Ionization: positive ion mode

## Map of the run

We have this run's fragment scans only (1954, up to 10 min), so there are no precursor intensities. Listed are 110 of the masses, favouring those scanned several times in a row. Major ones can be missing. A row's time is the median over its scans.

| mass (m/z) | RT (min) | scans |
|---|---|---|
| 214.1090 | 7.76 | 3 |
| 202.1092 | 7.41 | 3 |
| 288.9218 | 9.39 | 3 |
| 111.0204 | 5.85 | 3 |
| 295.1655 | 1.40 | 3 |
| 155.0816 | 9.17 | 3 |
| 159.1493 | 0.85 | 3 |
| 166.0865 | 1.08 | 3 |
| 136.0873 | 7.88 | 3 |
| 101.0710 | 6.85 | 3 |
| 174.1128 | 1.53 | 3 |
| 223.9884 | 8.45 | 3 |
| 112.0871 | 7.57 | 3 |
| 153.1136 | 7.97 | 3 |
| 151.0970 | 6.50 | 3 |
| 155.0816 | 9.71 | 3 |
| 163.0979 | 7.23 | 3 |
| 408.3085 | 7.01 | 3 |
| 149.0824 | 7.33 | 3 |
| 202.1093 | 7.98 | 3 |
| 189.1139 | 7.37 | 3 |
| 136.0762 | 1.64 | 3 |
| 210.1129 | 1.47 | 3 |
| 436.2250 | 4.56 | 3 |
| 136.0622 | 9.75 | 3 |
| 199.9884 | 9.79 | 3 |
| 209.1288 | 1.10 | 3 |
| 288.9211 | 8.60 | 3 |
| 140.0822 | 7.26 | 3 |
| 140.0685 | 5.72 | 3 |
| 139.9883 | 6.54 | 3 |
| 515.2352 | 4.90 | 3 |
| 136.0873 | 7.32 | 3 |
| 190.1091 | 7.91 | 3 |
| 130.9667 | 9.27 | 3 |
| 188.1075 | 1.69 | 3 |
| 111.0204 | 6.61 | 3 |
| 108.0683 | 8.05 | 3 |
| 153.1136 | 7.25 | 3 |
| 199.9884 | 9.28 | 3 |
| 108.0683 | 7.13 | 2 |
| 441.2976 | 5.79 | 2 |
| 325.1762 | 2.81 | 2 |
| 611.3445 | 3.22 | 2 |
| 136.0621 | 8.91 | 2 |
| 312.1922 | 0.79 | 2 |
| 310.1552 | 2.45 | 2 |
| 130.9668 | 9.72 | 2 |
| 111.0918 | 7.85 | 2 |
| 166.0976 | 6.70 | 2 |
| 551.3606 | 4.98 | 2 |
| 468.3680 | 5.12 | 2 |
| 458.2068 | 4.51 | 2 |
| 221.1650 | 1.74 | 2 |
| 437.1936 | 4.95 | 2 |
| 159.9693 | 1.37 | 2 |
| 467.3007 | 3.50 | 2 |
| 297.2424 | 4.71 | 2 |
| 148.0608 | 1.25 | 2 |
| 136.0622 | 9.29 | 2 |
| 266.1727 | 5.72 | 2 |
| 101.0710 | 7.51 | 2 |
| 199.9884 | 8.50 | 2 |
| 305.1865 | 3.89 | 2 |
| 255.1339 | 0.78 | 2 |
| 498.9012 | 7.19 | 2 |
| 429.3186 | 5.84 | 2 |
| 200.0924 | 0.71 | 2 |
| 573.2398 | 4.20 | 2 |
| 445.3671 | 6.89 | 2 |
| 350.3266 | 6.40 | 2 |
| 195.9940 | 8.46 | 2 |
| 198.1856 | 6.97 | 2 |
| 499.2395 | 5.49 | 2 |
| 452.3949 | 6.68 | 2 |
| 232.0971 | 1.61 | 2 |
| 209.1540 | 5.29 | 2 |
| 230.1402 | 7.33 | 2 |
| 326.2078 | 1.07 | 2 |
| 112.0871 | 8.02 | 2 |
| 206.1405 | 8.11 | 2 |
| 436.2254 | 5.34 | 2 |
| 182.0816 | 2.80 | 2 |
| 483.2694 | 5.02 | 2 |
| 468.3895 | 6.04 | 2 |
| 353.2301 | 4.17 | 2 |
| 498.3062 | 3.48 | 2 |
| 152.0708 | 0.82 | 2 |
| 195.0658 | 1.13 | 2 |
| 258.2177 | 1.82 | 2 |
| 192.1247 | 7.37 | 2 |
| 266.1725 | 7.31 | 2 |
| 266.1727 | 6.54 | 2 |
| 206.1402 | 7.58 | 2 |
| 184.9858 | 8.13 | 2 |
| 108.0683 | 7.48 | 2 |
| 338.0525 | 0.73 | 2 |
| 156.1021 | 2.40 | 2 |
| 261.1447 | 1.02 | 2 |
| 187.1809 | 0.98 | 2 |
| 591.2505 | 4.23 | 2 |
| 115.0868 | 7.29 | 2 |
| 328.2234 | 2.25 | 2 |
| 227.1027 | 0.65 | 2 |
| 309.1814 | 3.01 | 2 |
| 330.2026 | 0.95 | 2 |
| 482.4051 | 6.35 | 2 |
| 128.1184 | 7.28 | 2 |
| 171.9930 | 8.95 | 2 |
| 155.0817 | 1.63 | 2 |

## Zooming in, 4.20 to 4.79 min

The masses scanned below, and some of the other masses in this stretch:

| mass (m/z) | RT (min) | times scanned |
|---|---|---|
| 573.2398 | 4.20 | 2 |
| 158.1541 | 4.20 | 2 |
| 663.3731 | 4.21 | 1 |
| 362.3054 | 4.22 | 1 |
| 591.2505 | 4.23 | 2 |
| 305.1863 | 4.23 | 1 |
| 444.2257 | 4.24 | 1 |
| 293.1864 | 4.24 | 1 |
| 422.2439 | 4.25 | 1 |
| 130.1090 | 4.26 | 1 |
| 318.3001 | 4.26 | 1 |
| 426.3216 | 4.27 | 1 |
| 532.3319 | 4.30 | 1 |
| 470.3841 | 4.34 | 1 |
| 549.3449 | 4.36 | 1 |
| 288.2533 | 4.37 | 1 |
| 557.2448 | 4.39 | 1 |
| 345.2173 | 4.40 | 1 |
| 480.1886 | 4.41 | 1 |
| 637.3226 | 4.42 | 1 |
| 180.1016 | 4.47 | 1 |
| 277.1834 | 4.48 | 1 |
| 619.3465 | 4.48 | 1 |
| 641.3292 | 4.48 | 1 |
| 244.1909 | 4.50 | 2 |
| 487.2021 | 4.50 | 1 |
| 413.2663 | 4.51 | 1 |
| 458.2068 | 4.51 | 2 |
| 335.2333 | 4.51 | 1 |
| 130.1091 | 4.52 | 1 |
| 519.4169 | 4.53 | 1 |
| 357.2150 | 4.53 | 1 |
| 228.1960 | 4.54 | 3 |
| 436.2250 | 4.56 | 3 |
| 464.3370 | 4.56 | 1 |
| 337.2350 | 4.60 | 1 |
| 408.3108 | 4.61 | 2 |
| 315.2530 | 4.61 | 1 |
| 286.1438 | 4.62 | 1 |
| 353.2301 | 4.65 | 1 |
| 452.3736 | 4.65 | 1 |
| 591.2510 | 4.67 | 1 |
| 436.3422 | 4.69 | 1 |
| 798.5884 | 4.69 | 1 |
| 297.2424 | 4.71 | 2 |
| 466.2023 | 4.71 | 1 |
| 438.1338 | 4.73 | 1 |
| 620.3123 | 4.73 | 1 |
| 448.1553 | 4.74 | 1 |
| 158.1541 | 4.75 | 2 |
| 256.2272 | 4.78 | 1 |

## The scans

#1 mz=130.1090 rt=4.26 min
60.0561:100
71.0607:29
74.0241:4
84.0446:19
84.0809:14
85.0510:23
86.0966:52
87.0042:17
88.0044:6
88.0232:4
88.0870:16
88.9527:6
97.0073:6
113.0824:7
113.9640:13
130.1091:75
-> Likely formula C4H11N5 ([M+H]+, ion C4H12N5+). Confidence 0.99.
Peak formulas, by exact mass: 71.0607 = C3H7N2+ | 88.0870 = C3H10N3+ | 113.0824 = C4H9N4+ | 130.1091 = C4H12N5+ (precursor)

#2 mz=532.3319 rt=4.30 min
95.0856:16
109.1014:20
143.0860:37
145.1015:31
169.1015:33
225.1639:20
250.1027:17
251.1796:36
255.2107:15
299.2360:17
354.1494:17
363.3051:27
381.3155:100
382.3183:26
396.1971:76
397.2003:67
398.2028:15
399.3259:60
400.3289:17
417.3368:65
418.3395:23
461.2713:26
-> Small ions: 169.1015 C13H13+, 145.1015 C11H13+, 143.0860 C11H11+, 109.1014 C8H13+, 95.0856 C7H11+.

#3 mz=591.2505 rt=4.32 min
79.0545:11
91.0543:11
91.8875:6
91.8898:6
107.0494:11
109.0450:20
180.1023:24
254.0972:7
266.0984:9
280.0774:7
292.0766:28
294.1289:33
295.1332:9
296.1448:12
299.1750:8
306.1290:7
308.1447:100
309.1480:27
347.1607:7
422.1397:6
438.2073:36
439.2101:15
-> Likely formula C33H35FN2O7 ([M+H]+, ion C33H36FN2O7+). Confidence 0.93.
Peak formulas, by exact mass: 91.0543 = C7H7+ | 107.0494 = C7H7O+ | 109.0450 = C7H6F+ | 180.1023 = C10H14NO2+ | 266.0984 = C17H13FNO+ | 280.0774 = C17H11FNO2+ | 299.1750 = C18H23N2O2+ | 422.1397 = C24H21FNO5+

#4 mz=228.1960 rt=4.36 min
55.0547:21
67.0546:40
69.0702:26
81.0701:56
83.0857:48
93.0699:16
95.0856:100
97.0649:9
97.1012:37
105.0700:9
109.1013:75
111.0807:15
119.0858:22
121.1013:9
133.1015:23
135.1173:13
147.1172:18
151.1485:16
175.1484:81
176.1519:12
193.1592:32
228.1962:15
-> Composition C13H26NO2+; not identified further. Confidence 1.00. Class: Fatty Acyls.
Peak formulas, by exact mass: 55.0547 = C4H7+ | 67.0546 = C5H7+ | 69.0702 = C5H9+ | 81.0701 = C6H9+ | 83.0857 = C6H11+ | 93.0699 = C7H9+ | 95.0856 = C7H11+ | 97.0649 = C6H9O+ | 97.1012 = C7H13+ | 105.0700 = C8H9+ | 109.1013 = C8H13+ | 111.0807 = C7H11O+ | 119.0858 = C9H11+ | 121.1013 = C9H13+ | 133.1015 = C10H13+ | 135.1173 = C10H15+ | 147.1172 = C11H15+ | 151.1485 = C11H19+ | 175.1484 = C13H19+ | 193.1592 = C13H21O+ | 228.1962 = C13H26NO2+ (precursor)

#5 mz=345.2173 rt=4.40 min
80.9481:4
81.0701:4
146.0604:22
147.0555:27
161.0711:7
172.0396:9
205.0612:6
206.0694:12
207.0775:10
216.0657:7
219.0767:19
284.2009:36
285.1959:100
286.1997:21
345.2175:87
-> Likely formula C20H28N2O3 ([M+H]+, ion C20H29N2O3+). Confidence 0.85.
Peak formulas, by exact mass: 81.0701 = C6H9+ | 146.0604 = C9H8NO+ | 147.0555 = C8H7N2O+ | 161.0711 = C9H9N2O+ | 172.0396 = C10H6NO2+ | 205.0612 = C10H9N2O3+ | 206.0694 = C10H10N2O3+• | 207.0775 = C10H11N2O3+ | 216.0657 = C12H10NO3+ | 219.0767 = C11H11N2O3+ | 284.2009 = C19H26NO+ | 285.1959 = C18H25N2O+ | 345.2175 = C20H29N2O3+ (precursor)

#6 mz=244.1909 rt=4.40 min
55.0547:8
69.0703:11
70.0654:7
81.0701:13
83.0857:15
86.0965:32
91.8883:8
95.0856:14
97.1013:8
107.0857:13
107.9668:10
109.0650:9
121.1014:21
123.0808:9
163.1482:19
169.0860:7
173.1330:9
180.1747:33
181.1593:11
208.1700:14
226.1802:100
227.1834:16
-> Likely formula C13H25NO3 ([M+H]+, ion C13H26NO3+). Confidence 0.93.
Chance of each structure for C13H25NO3 [M+H]+: 13-amino-13-oxotridecanoic acid, NC(=O)CCCCCCCCCCCC(=O)O (in silico) 21% | something else 79%
Peak formulas, by exact mass: 55.0547 = C4H7+ | 69.0703 = C5H9+ | 70.0654 = C4H8N+ | 81.0701 = C6H9+ | 83.0857 = C6H11+ | 86.0965 = C5H12N+ | 95.0856 = C7H11+ | 97.1013 = C7H13+ | 107.0857 = C8H11+ | 109.0650 = C7H9O+ | 121.1014 = C9H13+ | 123.0808 = C8H11O+ | 163.1482 = C12H19+ | 173.1330 = C13H17+ | 180.1747 = C12H22N+ | 181.1593 = C12H21O+ | 208.1700 = C13H22NO+ | 226.1802 = C13H24NO2+

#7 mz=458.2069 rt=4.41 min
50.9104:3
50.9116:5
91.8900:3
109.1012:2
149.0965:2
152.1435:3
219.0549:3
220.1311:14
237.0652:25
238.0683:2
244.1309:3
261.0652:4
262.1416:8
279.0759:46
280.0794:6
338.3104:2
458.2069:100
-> [M+Na]+ of C23H34NO5P, probably Fosinoprilat, O=C(O)C1CC(C2CCCCC2)CN1C(=O)CP(=O)(O)CCCCc1ccccc1. Confidence 0.83.
Chance of each structure for C23H34NO5P [M+Na]+: Fosinoprilat, O=C(O)C1CC(C2CCCCC2)CN1C(=O)CP(=O)(O)CCCCc1ccccc1 83% | something else 17%
Peak formulas, by exact mass: 109.1012 = C8H13+ | 149.0965 = C10H13O+ | 152.1435 = C10H18N+ | 220.1311 = C11H19NNaO2+ | 237.0652 = C10H15NaO3P+ | 261.0652 = C12H15NaO3P+ | 279.0759 = C12H17NaO4P+ | 458.2069 = C23H34NNaO5P+ (precursor)

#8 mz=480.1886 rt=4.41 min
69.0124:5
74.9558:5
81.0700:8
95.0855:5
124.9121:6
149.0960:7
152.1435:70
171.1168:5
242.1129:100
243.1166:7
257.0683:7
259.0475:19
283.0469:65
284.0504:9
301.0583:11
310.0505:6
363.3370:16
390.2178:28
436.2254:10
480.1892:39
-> Small ions: 171.1168 C13H15+, 152.1435 C10H18N+, 149.0960 C10H13O+, 95.0855 C7H11+, 81.0700 C6H9+.

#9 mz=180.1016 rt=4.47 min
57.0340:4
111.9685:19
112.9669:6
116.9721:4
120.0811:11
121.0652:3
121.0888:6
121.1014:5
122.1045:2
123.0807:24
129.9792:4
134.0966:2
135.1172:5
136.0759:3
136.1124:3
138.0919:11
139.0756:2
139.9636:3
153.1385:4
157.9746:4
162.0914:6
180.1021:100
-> Composition C10H14NO2+; not identified further. Confidence 1.00.
Peak formulas, by exact mass: 57.0340 = C3H5O+ | 120.0811 = C8H10N+ | 121.0652 = C8H9O+ | 121.0888 = C8H11N+• | 121.1014 = C9H13+ | 123.0807 = C8H11O+ | 134.0966 = C9H12N+ | 136.0759 = C8H10NO+ | 136.1124 = C9H14N+ | 138.0919 = C8H12NO+ | 139.0756 = C8H11O2+ | 162.0914 = C10H12NO+ | 180.1021 = C10H14NO2+ (precursor)

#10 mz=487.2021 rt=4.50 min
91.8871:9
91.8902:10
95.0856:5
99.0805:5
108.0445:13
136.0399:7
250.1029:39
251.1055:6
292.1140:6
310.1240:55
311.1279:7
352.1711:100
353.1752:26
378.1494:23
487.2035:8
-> Likely formula C29H27FN2O4 ([M+H]+, ion C29H28FN2O4+). Confidence 0.96.
Chance of each structure for C29H27FN2O4 [M+H]+: CC(C)c1c(C(=O)Nc2ccc(O)cc2)c(-c2ccccc2)c(-c2ccc(F)cc2)n1CCC(=O)O (in silico) 22% | something else 78%
Peak formulas, by exact mass: 95.0856 = C7H11+ | 99.0805 = C6H11O+ | 108.0445 = C6H6NO+ | 250.1029 = C17H13FN+ | 292.1140 = C19H15FNO+ | 487.2035 = C29H28FN2O4+ (precursor)

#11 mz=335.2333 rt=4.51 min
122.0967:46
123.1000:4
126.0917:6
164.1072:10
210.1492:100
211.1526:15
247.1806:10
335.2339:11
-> Ion C19H31N2O3+; neutral C19H30N2O3, RDBE 6; structure open.
Peak formulas, by exact mass: 122.0967 = C8H12N+ | 126.0917 = C7H12NO+ | 164.1072 = C10H14NO+ | 210.1492 = C12H20NO2+ | 247.1806 = C15H23N2O+ | 335.2339 = C19H31N2O3+ (precursor)

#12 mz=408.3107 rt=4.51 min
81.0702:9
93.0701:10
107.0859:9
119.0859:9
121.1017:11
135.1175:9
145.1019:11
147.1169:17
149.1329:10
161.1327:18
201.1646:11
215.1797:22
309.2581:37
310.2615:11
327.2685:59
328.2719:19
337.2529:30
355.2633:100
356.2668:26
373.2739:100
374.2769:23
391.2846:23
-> Composition C24H42NO4+; not identified further. Confidence 1.00. Class: Steroids and steroid derivatives.
Peak formulas, by exact mass: 81.0702 = C6H9+ | 93.0701 = C7H9+ | 107.0859 = C8H11+ | 119.0859 = C9H11+ | 121.1017 = C9H13+ | 135.1175 = C10H15+ | 145.1019 = C11H13+ | 147.1169 = C11H15+ | 149.1329 = C11H17+ | 161.1327 = C12H17+ | 201.1646 = C15H21+ | 215.1797 = C16H23+ | 309.2581 = C23H33+ | 327.2685 = C23H35O+ | 337.2529 = C24H33O+ | 355.2633 = C24H35O2+ | 373.2739 = C24H37O3+ | 391.2846 = C24H39O4+

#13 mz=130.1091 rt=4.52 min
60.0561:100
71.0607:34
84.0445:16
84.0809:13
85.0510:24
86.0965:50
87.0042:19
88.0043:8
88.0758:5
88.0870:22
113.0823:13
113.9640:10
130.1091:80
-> Likely formula C4H11N5 ([M+H]+, ion C4H12N5+). Confidence 0.99. Class: Organonitrogen compounds.
Peak formulas, by exact mass: 71.0607 = C3H7N2+ | 88.0870 = C3H10N3+ | 113.0823 = C4H9N4+ | 130.1091 = C4H12N5+ (precursor)

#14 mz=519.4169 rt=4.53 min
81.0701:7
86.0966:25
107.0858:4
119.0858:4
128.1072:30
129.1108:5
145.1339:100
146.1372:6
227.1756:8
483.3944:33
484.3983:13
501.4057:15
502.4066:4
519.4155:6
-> Likely formula C31H54N2O4 ([M+H]+, ion C31H55N2O4+). Confidence 0.91.
Chance of each structure for C31H54N2O4 [M+H]+: CC(=O)NCCCCCNC(=O)CCC(C)C1CCC2C3CCC4CC(O)CCC4(C)C3CC(O)C12C (in silico) 20% | CC(=O)NCCCCCNC(=O)CCC(C)C1CCC2C3CC(O)C4CC(O)CCC4(C)C3CCC12C (in silico) 4% | something else 76%
Peak formulas, by exact mass: 81.0701 = C6H9+ | 86.0966 = C5H12N+ | 107.0858 = C8H11+ | 119.0858 = C9H11+ | 128.1072 = C7H14NO+ | 145.1339 = C7H17N2O+ | 227.1756 = C12H23N2O2+ | 483.3944 = C31H51N2O2+ | 501.4057 = C31H53N2O3+ | 519.4155 = C31H55N2O4+ (precursor)

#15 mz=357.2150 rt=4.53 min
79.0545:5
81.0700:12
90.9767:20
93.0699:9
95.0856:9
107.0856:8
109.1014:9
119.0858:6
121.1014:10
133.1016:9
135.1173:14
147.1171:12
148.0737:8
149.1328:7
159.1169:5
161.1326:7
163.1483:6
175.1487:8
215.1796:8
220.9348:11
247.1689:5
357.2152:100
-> Small ions: 163.1483 C12H19+, 161.1326 C12H17+, 159.1169 C12H15+, 149.1328 C11H17+, 147.1171 C11H15+, 135.1173 C10H15+, 133.1016 C10H13+, 121.1014 C9H13+, 119.0858 C9H11+, 109.1014 C8H13+, 107.0856 C8H11+, 95.0856 C7H11+, 93.0699 C7H9+, 81.0700 C6H9+, 79.0545 C6H7+.

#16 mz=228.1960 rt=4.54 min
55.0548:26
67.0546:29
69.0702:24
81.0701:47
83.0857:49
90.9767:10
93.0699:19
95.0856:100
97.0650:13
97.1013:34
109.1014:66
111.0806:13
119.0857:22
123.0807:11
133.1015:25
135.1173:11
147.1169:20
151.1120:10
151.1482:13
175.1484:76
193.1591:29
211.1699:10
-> Composition C13H26NO2+; not identified further. Confidence 1.00. Class: Fatty Acyls.
Peak formulas, by exact mass: 55.0548 = C4H7+ | 67.0546 = C5H7+ | 69.0702 = C5H9+ | 81.0701 = C6H9+ | 83.0857 = C6H11+ | 93.0699 = C7H9+ | 95.0856 = C7H11+ | 97.0650 = C6H9O+ | 97.1013 = C7H13+ | 109.1014 = C8H13+ | 111.0806 = C7H11O+ | 119.0857 = C9H11+ | 123.0807 = C8H11O+ | 133.1015 = C10H13+ | 135.1173 = C10H15+ | 147.1169 = C11H15+ | 151.1120 = C10H15O+ | 151.1482 = C11H19+ | 175.1484 = C13H19+ | 193.1591 = C13H21O+ | 211.1699 = C13H23O2+

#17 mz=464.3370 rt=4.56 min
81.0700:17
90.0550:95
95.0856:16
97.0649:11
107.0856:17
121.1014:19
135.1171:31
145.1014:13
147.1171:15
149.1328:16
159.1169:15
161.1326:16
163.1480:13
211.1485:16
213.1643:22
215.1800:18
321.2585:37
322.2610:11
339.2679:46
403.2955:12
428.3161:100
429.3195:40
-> C27H45NO5, [M+H]+: Ala-DCA or an isomer (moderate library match). C1(O)CC2C(CCC3CC(O)CCC32C)C2CCC(C(C)CCC(=O)NC(C)C(=O)O)C12C Could also be Ala-HDCA (CC(NC(=O)CCC(C)C1CCC2C3CC(O)C4CC(O)CCC4(C)C3CCC12C)C(=O)O).
Peak formulas, by exact mass: 81.0700 = C6H9+ | 90.0550 = C3H8NO2+ | 95.0856 = C7H11+ | 107.0856 = C8H11+ | 121.1014 = C9H13+ | 135.1171 = C10H15+ | 145.1014 = C11H13+ | 147.1171 = C11H15+ | 149.1328 = C11H17+ | 159.1169 = C12H15+ | 161.1326 = C12H17+ | 211.1485 = C16H19+ | 213.1643 = C16H21+ | 215.1800 = C16H23+ | 321.2585 = C24H33+ | 339.2679 = C24H35O+ | 428.3161 = C27H42NO3+

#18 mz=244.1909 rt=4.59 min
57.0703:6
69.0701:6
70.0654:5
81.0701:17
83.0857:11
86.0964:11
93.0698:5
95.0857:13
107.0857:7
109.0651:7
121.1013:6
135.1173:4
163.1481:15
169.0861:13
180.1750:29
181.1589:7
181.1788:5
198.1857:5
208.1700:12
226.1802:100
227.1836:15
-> Likely formula C13H25NO3 ([M+H]+, ion C13H26NO3+). Confidence 0.94. Class: Fatty Acyls.
Chance of each structure for C13H25NO3 [M+H]+: 13-amino-13-oxotridecanoic acid, NC(=O)CCCCCCCCCCCC(=O)O (in silico) 21% | something else 79%
Peak formulas, by exact mass: 57.0703 = C4H9+ | 69.0701 = C5H9+ | 70.0654 = C4H8N+ | 81.0701 = C6H9+ | 83.0857 = C6H11+ | 86.0964 = C5H12N+ | 93.0698 = C7H9+ | 95.0857 = C7H11+ | 107.0857 = C8H11+ | 109.0651 = C7H9O+ | 121.1013 = C9H13+ | 135.1173 = C10H15+ | 163.1481 = C12H19+ | 180.1750 = C12H22N+ | 181.1589 = C12H21O+ | 198.1857 = C12H24NO+ | 208.1700 = C13H22NO+ | 226.1802 = C13H24NO2+

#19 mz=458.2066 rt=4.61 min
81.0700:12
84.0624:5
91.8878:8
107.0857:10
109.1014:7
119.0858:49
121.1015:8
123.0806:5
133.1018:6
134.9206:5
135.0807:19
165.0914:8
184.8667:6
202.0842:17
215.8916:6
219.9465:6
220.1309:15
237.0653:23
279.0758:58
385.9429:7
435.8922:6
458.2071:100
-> [M+Na]+ of C23H34NO5P: Fosinoprilat, O=C(O)C1CC(C2CCCCC2)CN1C(=O)CP(=O)(O)CCCCc1ccccc1. Confidence 1.00. Class: Carboxylic acids and derivatives.
Chance of each structure for C23H34NO5P [M+Na]+: Fosinoprilat, O=C(O)C1CC(C2CCCCC2)CN1C(=O)CP(=O)(O)CCCCc1ccccc1 100% | something else 0%
Peak formulas, by exact mass: 81.0700 = C6H9+ | 107.0857 = C8H11+ | 109.1014 = C8H13+ | 119.0858 = C9H11+ | 121.1015 = C9H13+ | 123.0806 = C8H11O+ | 133.1018 = C10H13+ | 135.0807 = C9H11O+ | 165.0914 = C10H13O2+ | 220.1309 = C11H19NNaO2+ | 237.0653 = C10H15NaO3P+ | 279.0758 = C12H17NaO4P+ | 458.2071 = C23H34NNaO5P+ (precursor)

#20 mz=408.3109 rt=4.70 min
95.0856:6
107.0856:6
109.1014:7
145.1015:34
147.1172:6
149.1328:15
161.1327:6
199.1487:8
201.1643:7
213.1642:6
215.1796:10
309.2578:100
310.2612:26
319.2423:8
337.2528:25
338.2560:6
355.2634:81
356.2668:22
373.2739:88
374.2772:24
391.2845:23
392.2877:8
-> Tentative: 12-Ketolithocholic acid (C24H38O4, [M+NH4]+), CC(CCC(=O)O)C1CCC2C3CCC4CC(O)CCC4(C)C3CC(=O)C12C, or a close isomer.
Peak formulas, by exact mass: 95.0856 = C7H11+ | 107.0856 = C8H11+ | 109.1014 = C8H13+ | 145.1015 = C11H13+ | 147.1172 = C11H15+ | 149.1328 = C11H17+ | 161.1327 = C12H17+ | 199.1487 = C15H19+ | 201.1643 = C15H21+ | 213.1642 = C16H21+ | 215.1796 = C16H23+ | 309.2578 = C23H33+ | 337.2528 = C24H33O+ | 355.2634 = C24H35O2+ | 373.2739 = C24H37O3+ | 391.2845 = C24H39O4+

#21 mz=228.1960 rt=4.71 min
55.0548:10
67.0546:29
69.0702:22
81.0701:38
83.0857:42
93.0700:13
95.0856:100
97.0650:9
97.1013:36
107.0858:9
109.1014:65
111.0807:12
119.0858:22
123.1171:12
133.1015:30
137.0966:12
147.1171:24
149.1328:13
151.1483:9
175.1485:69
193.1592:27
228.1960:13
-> Composition C13H26NO2+; not identified further. Confidence 1.00. Class: Fatty Acyls.
Peak formulas, by exact mass: 55.0548 = C4H7+ | 67.0546 = C5H7+ | 69.0702 = C5H9+ | 81.0701 = C6H9+ | 83.0857 = C6H11+ | 93.0700 = C7H9+ | 95.0856 = C7H11+ | 97.0650 = C6H9O+ | 97.1013 = C7H13+ | 107.0858 = C8H11+ | 109.1014 = C8H13+ | 111.0807 = C7H11O+ | 119.0858 = C9H11+ | 123.1171 = C9H15+ | 133.1015 = C10H13+ | 147.1171 = C11H15+ | 149.1328 = C11H17+ | 151.1483 = C11H19+ | 175.1485 = C13H19+ | 193.1592 = C13H21O+ | 228.1960 = C13H26NO2+ (precursor)

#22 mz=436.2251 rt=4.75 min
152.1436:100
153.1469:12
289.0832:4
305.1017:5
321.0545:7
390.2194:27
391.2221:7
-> This mass peaks at the same time as that of scan 7, and together they fit one molecule, C23H34NO5P, as [M+Na]+ there and [M+H]+ here. [M+H]+ of C23H34NO5P; best candidate, uncertain: Fosinoprilat, O=C(O)C1CC(C2CCCCC2)CN1C(=O)CP(=O)(O)CCCCc1ccccc1. Confidence 0.56.
Chance of each structure for C23H34NO5P [M+H]+: Fosinoprilat, O=C(O)C1CC(C2CCCCC2)CN1C(=O)CP(=O)(O)CCCCc1ccccc1 56% | something else 44%
Peak formulas, by exact mass: 152.1436 = C10H18N+ | 390.2194 = C22H33NO3P+

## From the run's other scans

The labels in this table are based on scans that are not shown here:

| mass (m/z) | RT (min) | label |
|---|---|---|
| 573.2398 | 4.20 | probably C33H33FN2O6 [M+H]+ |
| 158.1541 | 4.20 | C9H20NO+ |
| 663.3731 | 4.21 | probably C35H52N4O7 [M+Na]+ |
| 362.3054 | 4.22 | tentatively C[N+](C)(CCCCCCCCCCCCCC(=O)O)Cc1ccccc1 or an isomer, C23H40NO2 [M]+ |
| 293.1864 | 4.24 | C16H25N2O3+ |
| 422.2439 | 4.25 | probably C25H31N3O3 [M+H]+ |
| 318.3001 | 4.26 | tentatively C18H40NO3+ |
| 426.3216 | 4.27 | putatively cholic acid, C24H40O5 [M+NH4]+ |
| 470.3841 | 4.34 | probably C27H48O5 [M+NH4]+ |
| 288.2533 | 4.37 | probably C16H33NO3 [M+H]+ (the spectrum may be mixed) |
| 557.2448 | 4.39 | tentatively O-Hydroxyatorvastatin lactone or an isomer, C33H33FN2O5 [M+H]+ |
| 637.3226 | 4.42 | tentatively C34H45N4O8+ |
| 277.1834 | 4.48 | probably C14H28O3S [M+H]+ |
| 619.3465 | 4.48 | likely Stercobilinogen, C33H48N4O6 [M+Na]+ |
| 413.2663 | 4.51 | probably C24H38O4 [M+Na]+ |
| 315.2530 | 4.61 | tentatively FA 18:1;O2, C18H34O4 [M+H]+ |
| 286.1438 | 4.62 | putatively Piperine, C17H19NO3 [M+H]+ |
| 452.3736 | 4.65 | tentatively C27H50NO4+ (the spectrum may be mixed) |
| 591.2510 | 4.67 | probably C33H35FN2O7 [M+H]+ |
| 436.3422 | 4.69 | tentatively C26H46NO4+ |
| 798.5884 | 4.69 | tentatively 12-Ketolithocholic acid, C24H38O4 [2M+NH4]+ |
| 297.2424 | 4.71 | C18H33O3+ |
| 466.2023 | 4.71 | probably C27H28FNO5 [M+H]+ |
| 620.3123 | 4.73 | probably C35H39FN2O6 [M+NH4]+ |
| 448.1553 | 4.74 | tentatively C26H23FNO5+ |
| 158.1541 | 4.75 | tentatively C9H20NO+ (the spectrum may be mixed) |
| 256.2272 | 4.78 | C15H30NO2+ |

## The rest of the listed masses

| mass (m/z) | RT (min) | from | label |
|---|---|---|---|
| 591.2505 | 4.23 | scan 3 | probably C33H35FN2O7 [M+H]+ |
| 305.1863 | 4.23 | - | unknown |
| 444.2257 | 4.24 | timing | probably [M+Na]+ of the molecule that gives 422.2439 (C25H31N3O3) |
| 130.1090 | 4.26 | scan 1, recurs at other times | probably C4H11N5 [M+H]+ (perhaps background, or a peak's tail) |
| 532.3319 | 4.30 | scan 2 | unknown |
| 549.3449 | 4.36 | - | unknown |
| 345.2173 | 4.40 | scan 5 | probably C20H28N2O3 [M+H]+ |
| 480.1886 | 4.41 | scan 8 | unknown |
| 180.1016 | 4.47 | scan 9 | C10H14NO2+ |
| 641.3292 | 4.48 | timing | probably [M+2Na-H]+ of the molecule that gives 619.3465 (likely Stercobilinogen) |
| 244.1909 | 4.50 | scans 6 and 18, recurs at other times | probably C13H25NO3 [M+H]+ (perhaps background, or a peak's tail) |
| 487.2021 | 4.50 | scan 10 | probably C29H27FN2O4 [M+H]+ |
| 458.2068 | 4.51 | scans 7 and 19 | likely Fosinoprilat, C23H34NO5P [M+Na]+ |
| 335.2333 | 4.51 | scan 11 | C19H31N2O3+ |
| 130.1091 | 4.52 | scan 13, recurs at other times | probably C4H11N5 [M+H]+ (perhaps background, or a peak's tail) |
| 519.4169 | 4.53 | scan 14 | probably C31H54N2O4 [M+H]+ |
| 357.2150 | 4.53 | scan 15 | unknown |
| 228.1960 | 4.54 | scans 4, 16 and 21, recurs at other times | C13H26NO2+ (perhaps background, or a peak's tail) |
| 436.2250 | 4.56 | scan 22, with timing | probably [M+H]+ of the molecule that gives 458.2068 (likely Fosinoprilat) |
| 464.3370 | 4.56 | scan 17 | tentatively Ala-DCA or an isomer, C27H45NO5 [M+H]+ |
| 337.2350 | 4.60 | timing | probably [M+Na]+ of the molecule that gives 315.2530 (tentatively FA 18:1;O2) |
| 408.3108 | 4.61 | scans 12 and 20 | tentatively 12-Ketolithocholic acid or an isomer, C24H38O4 [M+NH4]+ |
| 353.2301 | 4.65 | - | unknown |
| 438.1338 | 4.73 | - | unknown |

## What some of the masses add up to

- At 4.25 min, 2 masses probably come from one molecule, C25H31N3O3: 422.2439 [M+H]+ and 444.2257 [M+Na]+.
- At 4.48 min, 2 masses probably come from one molecule, likely Stercobilinogen (C33H48N4O6): 619.3465 [M+Na]+ and 641.3292 [M+2Na-H]+.
- At 4.51 min, 2 masses probably come from one molecule, likely Fosinoprilat (C23H34NO5P): 458.2068 [M+Na]+ and 436.2250 [M+H]+.
- At 4.61 min, 2 masses probably come from one molecule, tentatively FA 18:1;O2 (C18H34O4): 315.2530 [M+H]+ and 337.2350 [M+Na]+.